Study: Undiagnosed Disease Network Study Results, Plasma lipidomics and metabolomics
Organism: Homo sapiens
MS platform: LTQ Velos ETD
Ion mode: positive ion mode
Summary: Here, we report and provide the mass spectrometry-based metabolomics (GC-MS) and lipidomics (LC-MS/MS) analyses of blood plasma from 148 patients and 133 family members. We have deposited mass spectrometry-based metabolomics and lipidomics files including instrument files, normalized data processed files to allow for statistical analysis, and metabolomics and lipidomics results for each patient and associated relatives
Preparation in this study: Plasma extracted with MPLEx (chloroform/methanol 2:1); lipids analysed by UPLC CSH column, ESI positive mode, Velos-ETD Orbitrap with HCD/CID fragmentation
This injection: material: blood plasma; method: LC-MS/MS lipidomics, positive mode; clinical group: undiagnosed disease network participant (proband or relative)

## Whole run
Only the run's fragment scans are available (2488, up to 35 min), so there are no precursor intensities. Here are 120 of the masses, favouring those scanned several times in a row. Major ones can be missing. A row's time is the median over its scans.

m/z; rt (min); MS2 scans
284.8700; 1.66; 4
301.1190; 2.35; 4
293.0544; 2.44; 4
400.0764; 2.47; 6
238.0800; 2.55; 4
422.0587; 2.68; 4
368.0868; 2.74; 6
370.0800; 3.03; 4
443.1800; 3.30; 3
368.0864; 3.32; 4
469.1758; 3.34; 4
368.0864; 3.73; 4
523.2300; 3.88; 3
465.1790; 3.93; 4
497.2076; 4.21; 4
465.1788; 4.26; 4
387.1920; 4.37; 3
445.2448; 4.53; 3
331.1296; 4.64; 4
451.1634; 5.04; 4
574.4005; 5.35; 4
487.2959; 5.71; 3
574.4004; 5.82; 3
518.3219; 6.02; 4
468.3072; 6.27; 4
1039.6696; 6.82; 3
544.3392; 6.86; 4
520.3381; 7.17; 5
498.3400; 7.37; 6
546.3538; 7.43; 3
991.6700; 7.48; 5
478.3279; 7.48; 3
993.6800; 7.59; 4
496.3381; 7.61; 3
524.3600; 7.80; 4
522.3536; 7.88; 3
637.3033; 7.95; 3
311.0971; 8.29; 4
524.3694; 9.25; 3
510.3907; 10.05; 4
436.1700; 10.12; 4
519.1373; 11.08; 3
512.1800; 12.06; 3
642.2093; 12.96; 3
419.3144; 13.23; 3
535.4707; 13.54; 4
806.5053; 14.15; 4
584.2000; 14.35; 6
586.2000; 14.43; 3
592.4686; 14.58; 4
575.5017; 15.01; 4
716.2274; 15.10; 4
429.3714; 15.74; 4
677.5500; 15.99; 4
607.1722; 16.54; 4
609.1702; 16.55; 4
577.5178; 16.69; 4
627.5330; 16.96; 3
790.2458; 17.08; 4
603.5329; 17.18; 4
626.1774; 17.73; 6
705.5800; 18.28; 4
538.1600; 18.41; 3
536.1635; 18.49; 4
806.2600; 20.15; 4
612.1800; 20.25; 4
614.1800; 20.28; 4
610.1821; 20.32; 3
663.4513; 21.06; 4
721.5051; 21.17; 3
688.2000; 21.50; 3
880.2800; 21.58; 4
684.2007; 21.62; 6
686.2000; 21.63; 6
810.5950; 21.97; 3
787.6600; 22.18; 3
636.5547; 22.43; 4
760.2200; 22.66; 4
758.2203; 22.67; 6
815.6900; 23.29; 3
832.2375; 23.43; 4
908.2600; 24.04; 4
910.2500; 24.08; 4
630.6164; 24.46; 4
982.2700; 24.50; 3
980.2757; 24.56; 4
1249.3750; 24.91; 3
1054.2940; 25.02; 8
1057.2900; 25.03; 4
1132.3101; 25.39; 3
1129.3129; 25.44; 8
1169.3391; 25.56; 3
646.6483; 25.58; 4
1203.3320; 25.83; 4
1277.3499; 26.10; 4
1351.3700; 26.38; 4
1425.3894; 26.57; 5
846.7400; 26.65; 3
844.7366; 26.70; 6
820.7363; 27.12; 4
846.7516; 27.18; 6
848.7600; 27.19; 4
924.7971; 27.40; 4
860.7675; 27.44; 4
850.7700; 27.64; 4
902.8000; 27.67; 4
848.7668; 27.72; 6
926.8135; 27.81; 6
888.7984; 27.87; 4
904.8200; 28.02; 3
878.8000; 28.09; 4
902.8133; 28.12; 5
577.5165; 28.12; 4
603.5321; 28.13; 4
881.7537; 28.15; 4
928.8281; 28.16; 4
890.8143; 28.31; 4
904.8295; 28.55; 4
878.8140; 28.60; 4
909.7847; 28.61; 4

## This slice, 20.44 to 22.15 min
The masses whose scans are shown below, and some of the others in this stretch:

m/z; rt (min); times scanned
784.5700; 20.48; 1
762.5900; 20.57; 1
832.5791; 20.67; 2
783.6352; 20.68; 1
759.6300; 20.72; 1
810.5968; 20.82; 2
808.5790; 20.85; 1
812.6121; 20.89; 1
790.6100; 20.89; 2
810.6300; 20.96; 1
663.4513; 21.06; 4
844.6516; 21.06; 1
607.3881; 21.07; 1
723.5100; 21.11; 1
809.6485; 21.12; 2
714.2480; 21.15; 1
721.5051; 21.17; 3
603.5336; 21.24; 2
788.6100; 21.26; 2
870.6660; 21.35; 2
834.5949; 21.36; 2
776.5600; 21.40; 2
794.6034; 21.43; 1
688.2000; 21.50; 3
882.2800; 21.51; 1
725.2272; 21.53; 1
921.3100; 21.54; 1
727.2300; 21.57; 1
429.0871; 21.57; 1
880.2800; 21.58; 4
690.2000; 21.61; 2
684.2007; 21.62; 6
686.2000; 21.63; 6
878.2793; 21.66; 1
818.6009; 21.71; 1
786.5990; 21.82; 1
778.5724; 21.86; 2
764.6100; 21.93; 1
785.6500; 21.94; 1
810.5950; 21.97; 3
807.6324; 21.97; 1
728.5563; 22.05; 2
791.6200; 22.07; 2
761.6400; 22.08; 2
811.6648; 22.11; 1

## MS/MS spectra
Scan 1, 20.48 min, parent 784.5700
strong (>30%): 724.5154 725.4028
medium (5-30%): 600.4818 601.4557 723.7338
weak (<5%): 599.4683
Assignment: Ion formula probably C42H82NNaO8P+. What was isolated is the M+2 isotope of that ion.

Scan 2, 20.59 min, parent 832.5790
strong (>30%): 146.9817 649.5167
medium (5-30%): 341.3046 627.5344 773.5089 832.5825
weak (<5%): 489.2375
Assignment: A weak lead: PC 38:4, C46H84NO8P, [M+Na]+. Estimated probability 0.50.
Peaks: 146.9817: C2H5NaO4P+ | 341.3046: C21H41O3+ | 489.2375: C25H39NaO6P+ | 627.5344: C41H71O4+ | 773.5089: C43H75NaO8P+ (loss of C3H9N) | 832.5825: precursor

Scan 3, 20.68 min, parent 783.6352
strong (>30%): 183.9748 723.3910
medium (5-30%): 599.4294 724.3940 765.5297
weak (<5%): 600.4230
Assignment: Ion formula probably C45H88N2O6P+. A better scan would help confirm this.

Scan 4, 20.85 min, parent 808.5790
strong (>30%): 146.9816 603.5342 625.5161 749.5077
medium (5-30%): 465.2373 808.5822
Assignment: Ion formula probably C44H84NNaO8P+. Estimated probability 0.64.
Peaks: 146.9816: C2H5NaO4P+ | 465.2373: C23H39NaO6P+ | 603.5342: C39H71O4+ | 749.5077: C41H75NaO8P+ (loss of C3H9N) | 808.5822: precursor

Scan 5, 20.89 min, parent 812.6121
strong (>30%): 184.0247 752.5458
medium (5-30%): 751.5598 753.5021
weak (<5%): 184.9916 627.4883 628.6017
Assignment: Likely formula C46H86NO8P ([M+H]+, ion C46H87NO8P+). A better scan would help confirm this. Estimated probability 0.93.
Peaks: 184.0247: C7H6NO5+ | 628.6017: C42H78NO2+

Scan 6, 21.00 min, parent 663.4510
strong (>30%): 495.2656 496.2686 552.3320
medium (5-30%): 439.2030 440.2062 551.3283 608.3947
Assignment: [M+H]+ of C42H63O4P, probably Tris(2,4-di-tert-butylphenyl)phosphate, CC(C)(C)c1ccc(OP(=O)(Oc2ccc(C(C)(C)C)cc2C(C)(C)C)Oc2ccc(C(C)(C)C)cc2C(C)(C)C)c(C(C)(C)C)c1.

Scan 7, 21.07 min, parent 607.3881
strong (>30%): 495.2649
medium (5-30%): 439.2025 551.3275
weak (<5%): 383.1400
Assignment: Likely formula C38H55O4P ([M+H]+, ion C38H56O4P+). Estimated probability 0.88.
Chance of each structure for C38H55O4P [M+H]+: CC(C)(C)c1ccc(OP(=O)(Oc2ccc(C(C)(C)C)cc2C(C)(C)C)Oc2ccc(C(C)(C)C)cc2C(C)(C)C)cc1 (in silico), p=16% | (2-tert-butylphenyl) bis(2,4-ditert-butylphenyl) phosphate, CC(C)(C)c1ccc(OP(=O)(Oc2ccccc2C(C)(C)C)Oc2ccc(C(C)(C)C)cc2C(C)(C)C)c(C(C)(C)C)c1, p=4% | something else, p=80%
Peaks: 439.2025: C26H32O4P+ | 495.2649: C30H40O4P+ | 551.3275: C34H48O4P+ (loss of C4H8)

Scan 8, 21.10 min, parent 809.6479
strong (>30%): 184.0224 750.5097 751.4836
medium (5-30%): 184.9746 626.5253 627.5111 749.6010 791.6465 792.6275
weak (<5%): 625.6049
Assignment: Ion formula probably C47H90N2O6P+. A better scan would help confirm this. Some main peaks are unassigned, so the spectrum may be mixed.

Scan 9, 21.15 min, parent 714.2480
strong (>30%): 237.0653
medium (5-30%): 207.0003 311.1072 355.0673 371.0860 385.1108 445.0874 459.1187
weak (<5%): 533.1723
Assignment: Tentative formulas, best first: C34H40N3O14+, score 0.12.

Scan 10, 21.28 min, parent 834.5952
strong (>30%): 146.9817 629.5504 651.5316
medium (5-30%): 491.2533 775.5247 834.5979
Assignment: Ion formula probably C46H86NNaO8P+. Estimated probability 0.59.
Peaks: 146.9817: C2H5NaO4P+ | 491.2533: C25H41NaO6P+ | 629.5504: C41H73O4+ | 775.5247: C43H77NaO8P+ (loss of C3H9N) | 834.5979: precursor

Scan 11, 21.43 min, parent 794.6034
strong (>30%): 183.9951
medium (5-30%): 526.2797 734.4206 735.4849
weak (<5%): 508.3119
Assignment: Likely formula C46H86NO8P ([M+H-H2O]+, ion C46H85NO7P+). Estimated probability 0.73.

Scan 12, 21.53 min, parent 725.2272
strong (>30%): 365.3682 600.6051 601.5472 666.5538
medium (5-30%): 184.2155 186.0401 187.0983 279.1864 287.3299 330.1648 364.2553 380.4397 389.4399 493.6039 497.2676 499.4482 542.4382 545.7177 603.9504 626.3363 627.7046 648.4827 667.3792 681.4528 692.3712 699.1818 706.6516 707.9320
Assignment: Ion formula probably C33H41O18+. A better scan would help confirm this. Some main peaks are unassigned, so the spectrum may be mixed.

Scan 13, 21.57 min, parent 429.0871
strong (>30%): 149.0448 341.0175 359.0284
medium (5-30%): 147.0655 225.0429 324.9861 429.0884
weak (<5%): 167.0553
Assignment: Reads as siloxane background ion. Estimated probability 0.95.

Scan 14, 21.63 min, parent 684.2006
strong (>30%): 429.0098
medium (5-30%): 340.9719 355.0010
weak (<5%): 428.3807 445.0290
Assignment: Reads as siloxane background ion. A better scan would help confirm this. Estimated probability 0.93.

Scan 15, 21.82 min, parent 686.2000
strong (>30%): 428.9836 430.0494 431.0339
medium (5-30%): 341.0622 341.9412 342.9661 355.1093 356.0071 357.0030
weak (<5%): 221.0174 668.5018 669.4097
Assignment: Reads as siloxane background ion. A better scan would help confirm this. Estimated probability 0.93.

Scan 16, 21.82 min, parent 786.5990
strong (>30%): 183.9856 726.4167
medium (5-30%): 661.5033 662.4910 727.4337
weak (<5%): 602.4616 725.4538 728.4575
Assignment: Ion formula probably C44H85NO8P+. Some main peaks are unassigned, so the spectrum may be mixed.

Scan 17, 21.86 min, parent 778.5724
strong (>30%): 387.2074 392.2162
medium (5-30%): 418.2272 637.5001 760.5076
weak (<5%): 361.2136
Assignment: Composition C45H81NO7P+; not identified further. A better scan would help confirm this.

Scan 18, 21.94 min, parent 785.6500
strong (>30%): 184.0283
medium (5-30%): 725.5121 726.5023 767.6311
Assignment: A weak lead: SM 40:2;O2, C45H89N2O6P, [M+H]+. Estimated probability 0.67.
Peaks: 184.0283: C8H9O3P+•

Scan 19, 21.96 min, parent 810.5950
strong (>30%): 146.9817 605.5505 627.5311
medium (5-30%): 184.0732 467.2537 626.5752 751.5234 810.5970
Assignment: Composition C44H86NNaO8P+; not identified further. A better scan would help confirm this. Estimated probability 0.90.
Peaks: 146.9817: C2H5NaO4P+ | 467.2537: C23H41NaO6P+ | 605.5505: C39H73O4+ | 627.5311: C39H72NaO4+ | 751.5234: C41H77NaO8P+ (loss of C3H9N) | 810.5970: precursor

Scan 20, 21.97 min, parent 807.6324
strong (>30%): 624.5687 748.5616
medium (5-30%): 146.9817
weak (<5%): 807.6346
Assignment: Comes out with scan 18, and the two masses fit one molecule, C45H89N2O6P, as [M+H]+ there and [M+Na]+ here. A weak lead: SM 40:2;O2, C45H89N2O6P, [M+Na]+. Estimated probability 0.51.
Peaks: 146.9817: C2H5NaO4P+ | 748.5616: C42H80NNaO6P+ (loss of C3H9N) | 807.6346: precursor

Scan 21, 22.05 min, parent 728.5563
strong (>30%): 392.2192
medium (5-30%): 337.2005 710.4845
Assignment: Likely formula C41H78NO7P ([M+H]+, ion C41H79NO7P+). A better scan would help confirm this. Estimated probability 0.90.
Peaks: 392.2192: C18H35NO6P+

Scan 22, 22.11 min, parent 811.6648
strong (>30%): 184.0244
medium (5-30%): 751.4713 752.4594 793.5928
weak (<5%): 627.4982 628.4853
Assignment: Ion formula probably C47H92N2O6P+. A better scan would help confirm this.

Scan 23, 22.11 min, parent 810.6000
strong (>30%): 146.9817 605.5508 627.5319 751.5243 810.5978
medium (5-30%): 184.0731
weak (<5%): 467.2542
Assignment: A weak lead: PC 38:4, C46H85NO8P, [M]+. A better scan would help confirm this. Estimated probability 0.54.
Peaks: 184.0731: C5H15NO4P+ | 605.5508: C39H73O4+ | 627.5319: C41H71O4+ | 751.5243: C43H76O8P+ (loss of C3H9N) | 810.5978: precursor

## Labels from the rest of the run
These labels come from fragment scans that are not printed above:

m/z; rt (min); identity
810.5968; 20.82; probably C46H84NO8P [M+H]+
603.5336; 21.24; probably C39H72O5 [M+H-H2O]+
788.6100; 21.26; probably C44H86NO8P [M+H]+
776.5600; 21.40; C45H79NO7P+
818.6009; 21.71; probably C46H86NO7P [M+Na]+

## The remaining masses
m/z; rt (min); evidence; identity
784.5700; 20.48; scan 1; perhaps an isotope peak of C42H82NNaO8P+
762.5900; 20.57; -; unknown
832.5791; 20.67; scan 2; tentatively PC 38:4, C46H84NO8P [M+Na]+
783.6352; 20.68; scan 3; tentatively C45H88N2O6P+
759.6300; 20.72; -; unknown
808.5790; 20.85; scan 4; tentatively C44H84NNaO8P+
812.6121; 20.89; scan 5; probably C46H86NO8P [M+H]+
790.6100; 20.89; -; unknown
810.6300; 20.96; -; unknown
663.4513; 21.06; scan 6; likely Tris(2,4-di-tert-butylphenyl)phosphate, C42H63O4P [M+H]+, usually a lab contaminant
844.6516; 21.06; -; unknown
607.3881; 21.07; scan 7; probably C38H55O4P [M+H]+
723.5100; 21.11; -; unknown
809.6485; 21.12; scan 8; tentatively C47H90N2O6P+ (the spectrum may be mixed)
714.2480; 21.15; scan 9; unknown
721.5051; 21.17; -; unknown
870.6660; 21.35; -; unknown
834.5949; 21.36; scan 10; tentatively C46H86NNaO8P+
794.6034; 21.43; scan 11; probably C46H86NO8P [M+H-H2O]+
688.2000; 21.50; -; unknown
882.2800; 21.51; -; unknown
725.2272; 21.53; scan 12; tentatively C33H41O18+ (the spectrum may be mixed)
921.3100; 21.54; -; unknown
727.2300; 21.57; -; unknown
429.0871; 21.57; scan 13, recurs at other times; probably a siloxane background ion (perhaps background, or a peak's tail)
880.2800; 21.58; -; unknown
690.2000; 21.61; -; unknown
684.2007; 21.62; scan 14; probably a siloxane background ion
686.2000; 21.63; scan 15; probably a siloxane background ion
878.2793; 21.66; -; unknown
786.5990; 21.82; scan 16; tentatively C44H85NO8P+ (the spectrum may be mixed)
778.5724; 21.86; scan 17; probably C45H81NO7P+
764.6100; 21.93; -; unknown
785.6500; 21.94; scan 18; tentatively SM 40:2;O2, C45H89N2O6P [M+H]+
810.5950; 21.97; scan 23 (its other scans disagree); tentatively PC 38:4, C46H85NO8P [M]+
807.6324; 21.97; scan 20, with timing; probably [M+Na]+ of the molecule that gives 785.6500 (tentatively SM 40:2;O2)
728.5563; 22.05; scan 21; probably C41H78NO7P [M+H]+
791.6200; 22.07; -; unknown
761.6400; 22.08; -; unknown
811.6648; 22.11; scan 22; tentatively C47H92N2O6P+

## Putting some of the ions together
- At 21.94 min, 2 masses probably come from one molecule, tentatively SM 40:2;O2 (C45H89N2O6P): 785.6500 [M+H]+ and 807.6324 [M+Na]+.